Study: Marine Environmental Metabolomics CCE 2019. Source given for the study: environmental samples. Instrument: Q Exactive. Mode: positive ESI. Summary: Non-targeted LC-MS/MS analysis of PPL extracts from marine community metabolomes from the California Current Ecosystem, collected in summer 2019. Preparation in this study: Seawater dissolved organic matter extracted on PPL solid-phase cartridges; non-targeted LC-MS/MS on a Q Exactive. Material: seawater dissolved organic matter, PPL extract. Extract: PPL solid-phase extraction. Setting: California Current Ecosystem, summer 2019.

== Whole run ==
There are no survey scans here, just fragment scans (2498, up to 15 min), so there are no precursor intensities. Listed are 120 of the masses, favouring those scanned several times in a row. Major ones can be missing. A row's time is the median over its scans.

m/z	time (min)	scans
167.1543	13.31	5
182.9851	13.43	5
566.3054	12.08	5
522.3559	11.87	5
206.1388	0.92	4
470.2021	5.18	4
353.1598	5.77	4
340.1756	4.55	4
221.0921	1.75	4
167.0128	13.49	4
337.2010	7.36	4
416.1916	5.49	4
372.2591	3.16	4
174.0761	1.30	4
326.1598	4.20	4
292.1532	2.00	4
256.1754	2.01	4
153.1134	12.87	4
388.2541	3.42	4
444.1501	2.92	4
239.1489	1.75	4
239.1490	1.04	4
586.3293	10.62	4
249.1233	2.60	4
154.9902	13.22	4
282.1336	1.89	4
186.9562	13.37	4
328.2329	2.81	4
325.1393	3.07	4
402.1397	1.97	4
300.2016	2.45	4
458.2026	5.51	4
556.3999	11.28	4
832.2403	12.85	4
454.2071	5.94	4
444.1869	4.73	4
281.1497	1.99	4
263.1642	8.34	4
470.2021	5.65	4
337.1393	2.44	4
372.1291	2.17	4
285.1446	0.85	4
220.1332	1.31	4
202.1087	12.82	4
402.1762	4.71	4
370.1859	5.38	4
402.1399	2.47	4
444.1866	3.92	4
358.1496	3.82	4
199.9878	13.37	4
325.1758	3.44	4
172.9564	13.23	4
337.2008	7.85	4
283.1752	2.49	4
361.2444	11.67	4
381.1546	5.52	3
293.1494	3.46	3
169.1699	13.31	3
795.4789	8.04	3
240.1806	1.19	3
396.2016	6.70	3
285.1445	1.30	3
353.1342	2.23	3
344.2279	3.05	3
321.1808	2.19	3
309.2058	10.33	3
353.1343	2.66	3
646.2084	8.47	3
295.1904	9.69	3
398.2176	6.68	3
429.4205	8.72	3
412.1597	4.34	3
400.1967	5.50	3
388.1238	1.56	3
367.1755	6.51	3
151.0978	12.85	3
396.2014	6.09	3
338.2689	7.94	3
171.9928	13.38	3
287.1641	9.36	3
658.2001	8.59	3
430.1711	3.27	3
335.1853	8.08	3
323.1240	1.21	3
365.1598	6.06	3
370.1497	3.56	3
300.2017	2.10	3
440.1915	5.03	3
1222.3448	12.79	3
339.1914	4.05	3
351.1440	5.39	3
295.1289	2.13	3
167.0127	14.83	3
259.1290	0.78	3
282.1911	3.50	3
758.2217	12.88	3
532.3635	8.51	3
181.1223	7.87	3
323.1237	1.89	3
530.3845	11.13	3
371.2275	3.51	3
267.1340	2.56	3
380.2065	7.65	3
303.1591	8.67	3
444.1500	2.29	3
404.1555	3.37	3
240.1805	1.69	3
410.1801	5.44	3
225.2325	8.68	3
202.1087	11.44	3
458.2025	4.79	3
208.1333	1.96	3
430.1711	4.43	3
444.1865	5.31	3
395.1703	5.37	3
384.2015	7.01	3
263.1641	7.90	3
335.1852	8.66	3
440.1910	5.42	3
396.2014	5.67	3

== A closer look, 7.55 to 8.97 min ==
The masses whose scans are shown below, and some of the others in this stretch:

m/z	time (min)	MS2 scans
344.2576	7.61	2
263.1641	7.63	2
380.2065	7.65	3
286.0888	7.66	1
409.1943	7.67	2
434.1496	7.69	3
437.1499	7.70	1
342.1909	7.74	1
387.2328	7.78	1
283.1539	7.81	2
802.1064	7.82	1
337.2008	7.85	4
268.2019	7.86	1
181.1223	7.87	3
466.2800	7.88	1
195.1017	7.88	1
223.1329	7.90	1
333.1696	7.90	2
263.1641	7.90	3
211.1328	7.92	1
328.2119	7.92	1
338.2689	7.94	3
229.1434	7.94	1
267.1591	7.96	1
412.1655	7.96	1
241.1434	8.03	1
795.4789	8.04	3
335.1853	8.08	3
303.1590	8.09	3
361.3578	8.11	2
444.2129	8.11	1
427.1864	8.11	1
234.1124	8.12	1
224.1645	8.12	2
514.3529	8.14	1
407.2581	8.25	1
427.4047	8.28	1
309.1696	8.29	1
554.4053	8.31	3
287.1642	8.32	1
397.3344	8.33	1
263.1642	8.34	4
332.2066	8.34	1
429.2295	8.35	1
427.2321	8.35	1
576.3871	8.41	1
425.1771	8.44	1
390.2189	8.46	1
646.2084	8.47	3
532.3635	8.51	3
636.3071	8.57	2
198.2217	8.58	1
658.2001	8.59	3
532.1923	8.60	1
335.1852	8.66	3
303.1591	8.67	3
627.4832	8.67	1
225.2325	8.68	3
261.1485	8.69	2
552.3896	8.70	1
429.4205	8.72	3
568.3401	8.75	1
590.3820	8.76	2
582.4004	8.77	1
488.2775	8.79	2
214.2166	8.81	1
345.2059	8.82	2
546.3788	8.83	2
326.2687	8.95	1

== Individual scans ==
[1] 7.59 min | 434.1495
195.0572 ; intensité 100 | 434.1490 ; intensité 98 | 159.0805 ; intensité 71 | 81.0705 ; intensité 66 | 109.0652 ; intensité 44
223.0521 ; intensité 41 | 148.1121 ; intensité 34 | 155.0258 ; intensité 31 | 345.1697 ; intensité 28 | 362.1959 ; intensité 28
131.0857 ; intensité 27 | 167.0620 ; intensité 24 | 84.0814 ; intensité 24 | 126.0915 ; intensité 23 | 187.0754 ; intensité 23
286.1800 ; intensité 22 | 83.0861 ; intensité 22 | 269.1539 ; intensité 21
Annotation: Small ions: 159.0805 C11H11O+, 148.1121 C10H14N+, 131.0857 C10H11+, 126.0915 C7H12NO+, 109.0652 C7H9O+, 84.0814 C5H10N+, 83.0861 C6H11+, 81.0705 C6H9+. Often a marker: 84.0814 (lysine or pipecolate immonium); isomers are possible. No confident formula. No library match.

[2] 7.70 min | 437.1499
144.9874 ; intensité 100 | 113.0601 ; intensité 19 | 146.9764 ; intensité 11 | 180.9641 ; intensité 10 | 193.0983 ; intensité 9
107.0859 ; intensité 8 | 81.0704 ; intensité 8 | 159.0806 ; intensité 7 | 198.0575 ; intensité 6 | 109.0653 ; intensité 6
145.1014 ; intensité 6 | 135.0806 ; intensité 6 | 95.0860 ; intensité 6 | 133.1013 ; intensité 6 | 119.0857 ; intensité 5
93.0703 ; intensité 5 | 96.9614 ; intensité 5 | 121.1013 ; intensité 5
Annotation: Small ions: 159.0806 C11H11O+, 135.0806 C9H11O+, 121.1013 C9H13+, 119.0857 C9H11+, 113.0601 C6H9O2+, 109.0653 C7H9O+, 107.0859 C8H11+, 95.0860 C7H11+, 93.0703 C7H9+, 81.0704 C6H9+. No confident formula. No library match.

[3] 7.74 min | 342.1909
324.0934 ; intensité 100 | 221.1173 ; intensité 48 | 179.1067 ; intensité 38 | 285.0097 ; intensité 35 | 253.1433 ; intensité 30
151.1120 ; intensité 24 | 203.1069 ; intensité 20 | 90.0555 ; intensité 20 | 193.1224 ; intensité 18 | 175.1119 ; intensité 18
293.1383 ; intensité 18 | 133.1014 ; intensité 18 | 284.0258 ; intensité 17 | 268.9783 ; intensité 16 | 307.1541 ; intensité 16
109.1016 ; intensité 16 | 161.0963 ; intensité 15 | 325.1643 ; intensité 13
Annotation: Composition C17H28NO6+; not identified further.
Assigned peaks:
  109.1016 C8H13+
  151.1120 C10H15O+
  161.0963 C11H13O+
  175.1119 C12H15O+
  179.1067 C11H15O2+
  193.1224 C12H17O2+
  221.1173 C13H17O3+
  253.1433 C14H21O4+ (C3H7NO2 lost)
  293.1383 C16H21O5+
  307.1541 C17H23O5+ (H2O + NH3 lost)

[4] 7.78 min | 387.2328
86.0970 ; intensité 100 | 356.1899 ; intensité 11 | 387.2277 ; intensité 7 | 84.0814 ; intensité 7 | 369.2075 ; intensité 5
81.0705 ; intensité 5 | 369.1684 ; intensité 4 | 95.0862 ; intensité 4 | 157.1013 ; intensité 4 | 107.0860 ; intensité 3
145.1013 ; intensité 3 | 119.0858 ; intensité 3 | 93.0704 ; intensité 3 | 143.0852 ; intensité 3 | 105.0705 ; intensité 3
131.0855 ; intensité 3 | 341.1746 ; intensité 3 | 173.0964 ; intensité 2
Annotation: Small ions: 86.0970 C5H12N+, 84.0814 C5H10N+. Often a marker: 86.0970 (leucine or isoleucine immonium); isomers are possible. No confident formula. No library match.

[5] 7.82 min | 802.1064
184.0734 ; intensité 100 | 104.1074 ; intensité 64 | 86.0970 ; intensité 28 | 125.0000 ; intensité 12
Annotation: Small ions: 104.1074 C5H14NO+, 86.0970 C5H12N+. Often a marker: 104.1074 (choline); isomers are possible. No confident formula. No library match.

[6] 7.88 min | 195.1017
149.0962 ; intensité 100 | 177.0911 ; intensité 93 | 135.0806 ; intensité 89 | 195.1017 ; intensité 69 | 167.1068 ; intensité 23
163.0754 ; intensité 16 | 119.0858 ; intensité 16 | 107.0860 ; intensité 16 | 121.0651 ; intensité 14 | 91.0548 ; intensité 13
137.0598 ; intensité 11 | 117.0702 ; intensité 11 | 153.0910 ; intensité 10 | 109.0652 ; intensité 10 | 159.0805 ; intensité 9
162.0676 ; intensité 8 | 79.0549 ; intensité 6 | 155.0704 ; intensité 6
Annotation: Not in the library, but it fragments like Terrecyclic Acid (C=C1C(=O)CC2C3CCC(C(=O)O)C12CC3(C)C) offset by -54.0470 = -C4H6. 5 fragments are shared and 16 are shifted. So [M+H]+ of C11H14O3. The formula is firmer than the structure.
Assigned peaks:
  79.0549 C6H7+
  91.0548 C7H7+
  107.0860 C8H11+ (C3H4O3 lost)
  109.0652 C7H9O+ (C4H6O2 lost)
  117.0702 C9H9+ (C2H6O3 lost)
  119.0858 C9H11+ (C2H4O3 lost)
  121.0651 C8H9O+ (C3H6O2 lost)
  135.0806 C9H11O+ (C2H4O2 lost)
  149.0962 C10H13O+ (CH2O2 lost)
  153.0910 C9H13O2+ (C2H2O lost)
  159.0805 C11H11O+ (2 H2O lost)
  167.1068 C10H15O2+ (CO lost)
  177.0911 C11H13O2+ (H2O lost)
  195.1017 C11H15O3+ precursor

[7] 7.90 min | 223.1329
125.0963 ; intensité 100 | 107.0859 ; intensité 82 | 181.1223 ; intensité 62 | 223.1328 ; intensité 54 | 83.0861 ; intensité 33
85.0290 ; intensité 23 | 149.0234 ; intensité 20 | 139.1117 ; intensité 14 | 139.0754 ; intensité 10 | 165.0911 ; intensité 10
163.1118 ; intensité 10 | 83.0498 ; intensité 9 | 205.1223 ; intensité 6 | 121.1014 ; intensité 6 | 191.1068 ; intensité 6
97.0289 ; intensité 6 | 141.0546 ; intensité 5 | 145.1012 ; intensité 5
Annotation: Composition C13H19O3+; not identified further.
Assigned peaks:
  83.0498 C5H7O+
  83.0861 C6H11+
  85.0290 C4H5O2+
  97.0289 C5H5O2+
  107.0859 C8H11+
  121.1014 C9H13+
  125.0963 C8H13O+ (C5H6O2 lost)
  139.0754 C8H11O2+ (C5H8O lost)
  139.1117 C9H15O+ (C4H4O2 lost)
  141.0546 C7H9O3+ (C6H10 lost)
  163.1118 C11H15O+ (C2H4O2 lost)
  165.0911 C10H13O2+ (C3H6O lost)
  181.1223 C11H17O2+ (C2H2O lost)
  191.1068 C12H15O2+ (CH4O lost)
  205.1223 C13H17O2+ (H2O lost)
  223.1328 C13H19O3+ precursor

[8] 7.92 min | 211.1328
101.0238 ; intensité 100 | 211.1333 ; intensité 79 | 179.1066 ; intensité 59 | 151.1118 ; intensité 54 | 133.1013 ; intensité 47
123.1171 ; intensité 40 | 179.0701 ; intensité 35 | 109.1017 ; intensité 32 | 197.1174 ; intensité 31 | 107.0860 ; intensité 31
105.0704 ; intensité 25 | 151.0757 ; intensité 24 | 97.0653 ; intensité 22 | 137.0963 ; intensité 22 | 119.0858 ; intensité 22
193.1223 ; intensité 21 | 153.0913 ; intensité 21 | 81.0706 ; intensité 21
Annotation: Composition C12H19O3+; not identified further.
Assigned peaks:
  81.0706 C6H9+
  97.0653 C6H9O+
  101.0238 C4H5O3+
  105.0704 C8H9+
  107.0860 C8H11+
  109.1017 C8H13+
  119.0858 C9H11+ (C3H8O3 lost)
  123.1171 C9H15+ (C3H4O3 lost)
  137.0963 C9H13O+ (C3H6O2 lost)
  151.0757 C9H11O2+ (C3H8O lost)
  151.1118 C10H15O+ (C2H4O2 lost)
  153.0913 C9H13O2+ (C3H6O lost)
  179.1066 C11H15O2+ (CH4O lost)
  193.1223 C12H17O2+ (H2O lost)
  197.1174 C11H17O3+ (CH2 lost)
  211.1333 C12H19O3+ precursor

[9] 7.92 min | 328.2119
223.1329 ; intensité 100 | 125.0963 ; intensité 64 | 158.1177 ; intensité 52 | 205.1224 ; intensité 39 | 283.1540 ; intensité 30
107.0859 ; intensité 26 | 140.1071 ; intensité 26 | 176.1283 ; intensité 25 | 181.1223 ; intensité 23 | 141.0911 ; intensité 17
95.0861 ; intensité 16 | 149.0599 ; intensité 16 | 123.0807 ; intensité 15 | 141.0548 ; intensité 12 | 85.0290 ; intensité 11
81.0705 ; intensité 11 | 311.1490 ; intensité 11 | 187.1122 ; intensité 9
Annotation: Composition C17H30NO5+; not identified further.
Assigned peaks:
  81.0705 C6H9+
  85.0290 C4H5O2+
  95.0861 C7H11+
  107.0859 C8H11+
  123.0807 C8H11O+
  125.0963 C8H13O+
  141.0548 C7H9O3+
  141.0911 C8H13O2+
  149.0599 C9H9O2+
  158.1177 C8H16NO2+
  176.1283 C8H18NO3+
  181.1223 C11H17O2+
  223.1329 C13H19O3+
  283.1540 C15H23O5+ (C2H7N lost)

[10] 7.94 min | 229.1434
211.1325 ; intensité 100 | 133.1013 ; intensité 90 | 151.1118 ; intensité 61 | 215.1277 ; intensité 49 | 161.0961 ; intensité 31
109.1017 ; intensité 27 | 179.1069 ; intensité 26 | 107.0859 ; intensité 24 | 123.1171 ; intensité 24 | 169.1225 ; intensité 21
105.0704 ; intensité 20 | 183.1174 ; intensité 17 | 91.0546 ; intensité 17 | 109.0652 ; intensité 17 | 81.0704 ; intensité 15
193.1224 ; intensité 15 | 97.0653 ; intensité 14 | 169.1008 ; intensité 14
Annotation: C12H21O4+; most likely C12H20O4 as [M+H]+. No structure assigned.
Assigned peaks:
  81.0704 C6H9+
  91.0546 C7H7+
  97.0653 C6H9O+
  105.0704 C8H9+
  107.0859 C8H11+
  109.0652 C7H9O+
  109.1017 C8H13+
  123.1171 C9H15+
  151.1118 C10H15O+ (C2H6O3 lost)
  161.0961 C11H13O+
  169.1225 C10H17O2+ (C2H4O2 lost)
  179.1069 C11H15O2+
  193.1224 C12H17O2+ (2 H2O lost)
  215.1277 C11H19O4+ (CH2 lost)

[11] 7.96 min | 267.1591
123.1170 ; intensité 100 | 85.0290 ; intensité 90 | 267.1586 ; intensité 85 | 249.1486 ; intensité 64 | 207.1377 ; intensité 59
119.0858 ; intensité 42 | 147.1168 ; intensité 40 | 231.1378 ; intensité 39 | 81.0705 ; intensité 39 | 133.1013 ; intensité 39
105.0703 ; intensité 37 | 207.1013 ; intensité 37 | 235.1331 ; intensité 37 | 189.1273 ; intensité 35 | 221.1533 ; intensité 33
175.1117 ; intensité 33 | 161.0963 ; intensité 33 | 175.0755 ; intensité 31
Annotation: Composition C15H23O4+; not identified further.
Assigned peaks:
  81.0705 C6H9+
  85.0290 C4H5O2+
  105.0703 C8H9+
  119.0858 C9H11+
  123.1170 C9H15+
  147.1168 C11H15+
  161.0963 C11H13O+
  175.1117 C12H15O+ (C3H8O3 lost)
  189.1273 C13H17O+ (C2H6O3 lost)
  207.1013 C12H15O3+ (C3H8O lost)
  207.1377 C13H19O2+ (C2H4O2 lost)
  221.1533 C14H21O2+ (CH2O2 lost)
  231.1378 C15H19O2+ (2 H2O lost)
  235.1331 C14H19O3+ (CH4O lost)
  249.1486 C15H21O3+ (H2O lost)
  267.1586 C15H23O4+ precursor

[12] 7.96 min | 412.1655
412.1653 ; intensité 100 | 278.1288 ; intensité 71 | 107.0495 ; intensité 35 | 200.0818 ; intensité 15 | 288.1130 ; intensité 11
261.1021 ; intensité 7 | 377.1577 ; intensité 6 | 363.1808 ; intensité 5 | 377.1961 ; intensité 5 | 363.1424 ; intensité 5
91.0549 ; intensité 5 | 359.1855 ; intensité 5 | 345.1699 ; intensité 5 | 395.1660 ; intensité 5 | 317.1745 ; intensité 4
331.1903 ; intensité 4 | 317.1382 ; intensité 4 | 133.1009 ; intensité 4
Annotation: [M+H]+ of C25H21N3O3: Coelenteramide, O=C(Cc1ccc(O)cc1)Nc1ncc(-c2ccc(O)cc2)nc1Cc1ccccc1. Class: Benzene and substituted derivatives.
Assigned peaks:
  91.0549 C7H7+ benzyl/tropylium
  107.0495 C7H7O+ hydroxybenzyl
  200.0818 C11H10N3O+
  261.1021 C17H13N2O+ (piece *c1ncc(-c2ccc(O)cc2)nc1Cc1ccccc1)
  278.1288 C17H16N3O+ (piece *Nc1ncc(-c2ccc(O)cc2)nc1Cc1ccccc1)
  412.1653 C25H22N3O3+ precursor
Possible structures for C25H21N3O3 [M+H]+ (probability):
  97% Coelenteramide, O=C(Cc1ccc(O)cc1)Nc1ncc(-c2ccc(O)cc2)nc1Cc1ccccc1
  3% not listed

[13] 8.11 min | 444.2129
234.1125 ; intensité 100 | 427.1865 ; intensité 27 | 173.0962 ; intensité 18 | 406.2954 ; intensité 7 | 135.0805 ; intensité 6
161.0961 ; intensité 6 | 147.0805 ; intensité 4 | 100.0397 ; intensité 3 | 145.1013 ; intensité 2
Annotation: Composition C23H30N3O6+; not identified further. Class: Benzene and substituted derivatives.
Assigned peaks:
  135.0805 C9H11O+
  147.0805 C10H11O+
  161.0961 C11H13O+
  173.0962 C12H13O+
  234.1125 C13H16NO3+
  427.1865 C23H27N2O6+ (NH3 lost)

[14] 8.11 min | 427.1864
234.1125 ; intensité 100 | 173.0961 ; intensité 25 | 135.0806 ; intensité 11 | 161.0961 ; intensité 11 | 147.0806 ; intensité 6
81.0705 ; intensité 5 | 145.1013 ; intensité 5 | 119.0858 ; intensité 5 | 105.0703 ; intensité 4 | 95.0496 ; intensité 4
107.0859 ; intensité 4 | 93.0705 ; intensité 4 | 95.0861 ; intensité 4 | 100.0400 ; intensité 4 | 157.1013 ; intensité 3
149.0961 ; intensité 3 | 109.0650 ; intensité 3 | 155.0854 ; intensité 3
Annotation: Tentatively CC(C)(c1ccc(OCC2CNC(=O)O2)cc1)c1ccc(OCC2CNC(=O)O2)cc1 (C23H26N2O6, [M+H]+).
Assigned peaks:
  81.0705 C6H9+
  105.0703 C8H9+
  119.0858 C9H11+
  135.0806 C9H11O+
  147.0806 C10H11O+
  161.0961 C11H13O+
  173.0961 C12H13O+
  234.1125 C13H16NO3+
Possible structures for C23H26N2O6 [M+H]+ (probability):
  52% CC(C)(c1ccc(OCC2CNC(=O)O2)cc1)c1ccc(OCC2CNC(=O)O2)cc1
  48% not listed

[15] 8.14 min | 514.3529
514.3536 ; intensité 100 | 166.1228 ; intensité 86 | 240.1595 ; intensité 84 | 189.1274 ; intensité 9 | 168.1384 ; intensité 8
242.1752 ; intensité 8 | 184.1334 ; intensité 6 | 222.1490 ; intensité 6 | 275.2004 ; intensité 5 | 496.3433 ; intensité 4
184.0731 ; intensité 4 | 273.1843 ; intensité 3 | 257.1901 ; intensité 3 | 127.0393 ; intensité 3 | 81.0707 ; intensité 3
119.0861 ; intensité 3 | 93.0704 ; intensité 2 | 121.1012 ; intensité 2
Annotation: Tentative composition C31H48NO5+.
Assigned peaks:
  166.1228 C10H16NO+
  168.1384 C10H18NO+
  184.1334 C10H18NO2+
  189.1274 C13H17O+
  222.1490 C13H20NO2+
  240.1595 C13H22NO3+
  242.1752 C13H24NO3+
  275.2004 C18H27O2+
  496.3433 C31H46NO4+ (H2O lost)
  514.3536 C31H48NO5+ precursor

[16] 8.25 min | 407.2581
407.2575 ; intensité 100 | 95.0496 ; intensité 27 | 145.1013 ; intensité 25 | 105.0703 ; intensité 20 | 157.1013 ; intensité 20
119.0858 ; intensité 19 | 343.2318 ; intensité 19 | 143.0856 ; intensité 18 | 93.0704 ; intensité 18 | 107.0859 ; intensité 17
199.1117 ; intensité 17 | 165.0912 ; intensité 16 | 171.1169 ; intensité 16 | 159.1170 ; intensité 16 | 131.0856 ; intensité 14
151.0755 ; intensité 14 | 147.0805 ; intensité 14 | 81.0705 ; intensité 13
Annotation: Tentative composition C27H35O3+.
Assigned peaks:
  81.0705 C6H9+
  93.0704 C7H9+
  95.0496 C6H7O+
  105.0703 C8H9+
  107.0859 C8H11+
  119.0858 C9H11+
  131.0856 C10H11+
  143.0856 C11H11+
  147.0805 C10H11O+
  151.0755 C9H11O2+
  157.1013 C12H13+
  159.1170 C12H15+
  165.0912 C10H13O2+
  171.1169 C13H15+
  199.1117 C14H15O+
  407.2575 C27H35O3+ precursor

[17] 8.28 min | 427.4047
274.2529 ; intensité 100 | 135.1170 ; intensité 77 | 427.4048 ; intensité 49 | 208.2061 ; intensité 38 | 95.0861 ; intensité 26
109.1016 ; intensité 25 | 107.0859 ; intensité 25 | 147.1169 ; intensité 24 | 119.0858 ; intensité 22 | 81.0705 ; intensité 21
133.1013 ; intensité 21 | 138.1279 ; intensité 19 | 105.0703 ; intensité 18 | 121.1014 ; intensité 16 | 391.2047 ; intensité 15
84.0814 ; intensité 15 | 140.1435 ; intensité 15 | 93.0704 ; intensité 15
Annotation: C29H51N2+; most likely C29H50N2 as [M+H]+. No structure assigned.
Assigned peaks:
  81.0705 C6H9+
  84.0814 C5H10N+
  93.0704 C7H9+
  95.0861 C7H11+
  105.0703 C8H9+
  107.0859 C8H11+
  109.1016 C8H13+
  119.0858 C9H11+
  121.1014 C9H13+
  135.1170 C10H15+
  138.1279 C9H16N+
  140.1435 C9H18N+
  147.1169 C11H15+
  208.2061 C14H26N+
  274.2529 C19H32N+
  427.4048 C29H51N2+ precursor

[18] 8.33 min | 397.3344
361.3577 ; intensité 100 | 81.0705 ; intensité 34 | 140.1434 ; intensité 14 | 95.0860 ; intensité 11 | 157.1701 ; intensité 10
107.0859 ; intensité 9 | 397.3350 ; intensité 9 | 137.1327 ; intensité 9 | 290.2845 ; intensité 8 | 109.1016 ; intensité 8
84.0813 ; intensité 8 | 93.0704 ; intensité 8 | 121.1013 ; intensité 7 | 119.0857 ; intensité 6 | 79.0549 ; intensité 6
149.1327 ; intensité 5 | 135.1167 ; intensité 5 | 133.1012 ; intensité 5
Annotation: Losses from the precursor: HCl to 361.3577. Small ions: 157.1701 C9H21N2+, 140.1434 C9H18N+, 137.1327 C10H17+, 121.1013 C9H13+, 119.0857 C9H11+, 109.1016 C8H13+, 107.0859 C8H11+, 95.0860 C7H11+, 93.0704 C7H9+, 84.0813 C5H10N+, 81.0705 C6H9+, 79.0549 C6H7+. No confident formula. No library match.

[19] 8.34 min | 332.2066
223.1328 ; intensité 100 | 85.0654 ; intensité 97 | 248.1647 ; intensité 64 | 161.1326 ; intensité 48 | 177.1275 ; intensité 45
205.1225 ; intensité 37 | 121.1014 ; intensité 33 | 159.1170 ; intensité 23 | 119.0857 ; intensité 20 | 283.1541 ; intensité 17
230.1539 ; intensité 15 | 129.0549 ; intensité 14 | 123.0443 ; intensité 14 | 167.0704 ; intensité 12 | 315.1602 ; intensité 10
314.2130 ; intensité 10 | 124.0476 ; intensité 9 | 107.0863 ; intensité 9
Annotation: Composition C16H30NO6+; not identified further.
Assigned peaks:
  85.0654 C5H9O+
  107.0863 C8H11+
  119.0857 C9H11+
  121.1014 C9H13+
  123.0443 C7H7O2+
  129.0549 C6H9O3+
  159.1170 C12H15+
  161.1326 C12H17+
  167.0704 C9H11O3+
  177.1275 C12H17O+
  205.1225 C13H17O2+
  223.1328 C13H19O3+
  230.1539 C15H20NO+
  248.1647 C15H22NO2+
  283.1541 C15H23O5+

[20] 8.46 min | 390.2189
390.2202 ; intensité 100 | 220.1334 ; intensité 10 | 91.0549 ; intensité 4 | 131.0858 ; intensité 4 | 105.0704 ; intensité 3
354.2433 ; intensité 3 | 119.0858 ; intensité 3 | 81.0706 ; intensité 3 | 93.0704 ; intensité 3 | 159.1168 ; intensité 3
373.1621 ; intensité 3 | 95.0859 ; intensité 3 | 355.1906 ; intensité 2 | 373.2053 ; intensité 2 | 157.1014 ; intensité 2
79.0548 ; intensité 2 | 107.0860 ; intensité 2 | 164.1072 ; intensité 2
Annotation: Losses from the precursor: HCl to 354.2433. Small ions: 164.1072 C10H14NO+, 157.1014 C12H13+, 131.0858 C10H11+, 119.0858 C9H11+, 107.0860 C8H11+, 105.0704 C8H9+, 95.0859 C7H11+, 93.0704 C7H9+, 91.0549 C7H7+, 81.0706 C6H9+, 79.0548 C6H7+. Often a marker: 91.0549 (benzyl or tropylium); isomers are possible. No confident formula. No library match.

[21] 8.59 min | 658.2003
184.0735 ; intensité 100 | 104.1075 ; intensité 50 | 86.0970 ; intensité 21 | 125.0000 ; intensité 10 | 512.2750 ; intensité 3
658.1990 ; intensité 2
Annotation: Small ions: 104.1075 C5H14NO+, 86.0970 C5H12N+. Often a marker: 104.1075 (choline); isomers are possible. No confident formula. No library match.

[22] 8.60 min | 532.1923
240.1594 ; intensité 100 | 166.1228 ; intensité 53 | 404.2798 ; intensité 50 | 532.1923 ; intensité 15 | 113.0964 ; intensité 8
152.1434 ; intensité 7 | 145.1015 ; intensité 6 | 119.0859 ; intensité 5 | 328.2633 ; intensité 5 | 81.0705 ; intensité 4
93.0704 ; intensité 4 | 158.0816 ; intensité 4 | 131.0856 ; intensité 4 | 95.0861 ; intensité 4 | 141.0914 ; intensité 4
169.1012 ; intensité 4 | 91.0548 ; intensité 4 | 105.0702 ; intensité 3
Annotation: Small ions: 166.1228 C10H16NO+, 152.1434 C10H18N+, 119.0859 C9H11+, 113.0964 C7H13O+. No confident formula. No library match.

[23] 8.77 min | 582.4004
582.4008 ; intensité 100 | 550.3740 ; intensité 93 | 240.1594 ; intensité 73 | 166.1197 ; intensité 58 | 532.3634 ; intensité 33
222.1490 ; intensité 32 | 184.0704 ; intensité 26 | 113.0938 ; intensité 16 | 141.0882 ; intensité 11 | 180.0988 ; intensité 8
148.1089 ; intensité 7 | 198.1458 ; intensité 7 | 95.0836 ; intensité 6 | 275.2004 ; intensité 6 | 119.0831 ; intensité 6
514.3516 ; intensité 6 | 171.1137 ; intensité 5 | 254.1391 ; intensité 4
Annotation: Tentative composition C32H56NO8+.
Assigned peaks:
  222.1490 C13H20NO2+
  240.1594 C13H22NO3+
  254.1391 C13H20NO4+
  275.2004 C18H27O2+
  532.3634 C31H50NO6+
  550.3740 C31H52NO7+ (CH4O lost)
  582.4008 C32H56NO8+ precursor

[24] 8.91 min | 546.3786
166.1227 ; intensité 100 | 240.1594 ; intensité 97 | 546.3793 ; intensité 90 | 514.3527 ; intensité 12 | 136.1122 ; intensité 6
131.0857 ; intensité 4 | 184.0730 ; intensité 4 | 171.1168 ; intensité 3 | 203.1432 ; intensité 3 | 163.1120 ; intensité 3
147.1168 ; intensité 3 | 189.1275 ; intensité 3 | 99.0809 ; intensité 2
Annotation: Tentative composition C32H52NO6+.
Assigned peaks:
  131.0857 C10H11+
  136.1122 C9H14N+
  166.1227 C10H16NO+
  240.1594 C13H22NO3+
  514.3527 C31H48NO5+ (CH4O lost)
  546.3793 C32H52NO6+ precursor

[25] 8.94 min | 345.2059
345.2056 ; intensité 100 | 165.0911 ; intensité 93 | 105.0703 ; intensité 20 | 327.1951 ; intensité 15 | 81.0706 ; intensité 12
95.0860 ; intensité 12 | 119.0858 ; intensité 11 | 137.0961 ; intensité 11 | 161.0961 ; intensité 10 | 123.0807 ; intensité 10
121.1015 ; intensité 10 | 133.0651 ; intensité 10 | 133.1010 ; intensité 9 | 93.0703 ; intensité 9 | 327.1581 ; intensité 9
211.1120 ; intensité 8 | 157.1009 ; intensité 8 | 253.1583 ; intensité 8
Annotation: Composition C21H29O4+; not identified further.
Assigned peaks:
  81.0706 C6H9+
  93.0703 C7H9+
  95.0860 C7H11+
  105.0703 C8H9+
  119.0858 C9H11+
  121.1015 C9H13+
  123.0807 C8H11O+
  133.0651 C9H9O+
  137.0961 C9H13O+
  157.1009 C12H13+
  161.0961 C11H13O+
  165.0911 C10H13O2+
  211.1120 C15H15O+
  345.2056 C21H29O4+ precursor

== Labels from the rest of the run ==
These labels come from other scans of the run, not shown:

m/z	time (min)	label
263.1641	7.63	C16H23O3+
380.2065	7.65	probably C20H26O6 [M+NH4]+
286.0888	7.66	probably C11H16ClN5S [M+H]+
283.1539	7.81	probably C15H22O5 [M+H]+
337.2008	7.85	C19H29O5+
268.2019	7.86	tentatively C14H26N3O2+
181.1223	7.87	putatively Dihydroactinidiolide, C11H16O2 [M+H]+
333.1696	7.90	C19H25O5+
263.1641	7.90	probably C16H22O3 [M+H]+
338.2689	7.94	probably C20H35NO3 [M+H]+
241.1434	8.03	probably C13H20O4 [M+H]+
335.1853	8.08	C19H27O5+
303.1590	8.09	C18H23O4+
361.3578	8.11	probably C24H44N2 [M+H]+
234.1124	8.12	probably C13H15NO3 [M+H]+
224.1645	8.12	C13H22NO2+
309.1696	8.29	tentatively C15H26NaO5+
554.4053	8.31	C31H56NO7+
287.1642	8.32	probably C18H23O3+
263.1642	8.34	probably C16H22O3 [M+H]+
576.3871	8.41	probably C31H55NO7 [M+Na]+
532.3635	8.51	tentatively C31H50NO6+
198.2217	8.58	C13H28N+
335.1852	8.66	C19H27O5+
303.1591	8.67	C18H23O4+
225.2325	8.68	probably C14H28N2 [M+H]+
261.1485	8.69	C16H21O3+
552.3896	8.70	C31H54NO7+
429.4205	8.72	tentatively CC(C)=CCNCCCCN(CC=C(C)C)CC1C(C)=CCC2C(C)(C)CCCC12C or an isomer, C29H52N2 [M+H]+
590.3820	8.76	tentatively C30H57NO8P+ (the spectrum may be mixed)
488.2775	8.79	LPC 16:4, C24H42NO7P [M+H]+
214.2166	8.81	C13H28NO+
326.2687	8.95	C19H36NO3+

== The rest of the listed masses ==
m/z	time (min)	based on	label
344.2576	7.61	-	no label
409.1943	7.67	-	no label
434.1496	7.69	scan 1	no label
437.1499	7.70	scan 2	no label
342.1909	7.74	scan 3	C17H28NO6+
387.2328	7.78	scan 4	no label
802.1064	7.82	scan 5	no label
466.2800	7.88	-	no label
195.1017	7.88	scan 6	probably C11H14O3 [M+H]+
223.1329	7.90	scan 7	C13H19O3+
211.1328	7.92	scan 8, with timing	probably [M+H-H2O]+ of the molecule that gives 229.1434 (C12H20O4)
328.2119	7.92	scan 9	C17H30NO5+
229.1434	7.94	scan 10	probably C12H20O4 [M+H]+
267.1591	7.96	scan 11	C15H23O4+
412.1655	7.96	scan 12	Coelenteramide, C25H21N3O3 [M+H]+
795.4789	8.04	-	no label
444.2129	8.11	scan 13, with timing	probably [M+NH4]+ of the molecule that gives 427.1864 (C23H26N2O6), usually a lab contaminant
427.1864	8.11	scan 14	tentatively CC(C)(c1ccc(OCC2CNC(=O)O2)cc1)c1ccc(OCC2CNC(=O)O2)cc1, C23H26N2O6 [M+H]+, usually a lab contaminant
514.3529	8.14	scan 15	tentatively C31H48NO5+
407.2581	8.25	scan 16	tentatively C27H35O3+
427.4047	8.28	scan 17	probably C29H50N2 [M+H]+
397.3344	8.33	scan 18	no label
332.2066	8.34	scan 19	C16H30NO6+
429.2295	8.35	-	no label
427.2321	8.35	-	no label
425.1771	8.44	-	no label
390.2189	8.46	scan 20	no label
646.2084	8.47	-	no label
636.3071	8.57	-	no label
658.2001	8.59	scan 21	no label
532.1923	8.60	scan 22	no label
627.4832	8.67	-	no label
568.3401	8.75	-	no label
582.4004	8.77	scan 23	tentatively C32H56NO8+
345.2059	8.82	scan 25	C21H29O4+
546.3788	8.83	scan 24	tentatively C32H52NO6+

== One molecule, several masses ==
- At 7.94 min, 2 masses probably come from one molecule, C12H20O4: 229.1434 [M+H]+ and 211.1328 [M+H-H2O]+.
- At 8.11 min, 2 masses probably come from one molecule, tentatively CC(C)(c1ccc(OCC2CNC(=O)O2)cc1)c1ccc(OCC2CNC(=O)O2)cc1 (C23H26N2O6), usually a lab contaminant: 427.1864 [M+H]+ and 444.2129 [M+NH4]+.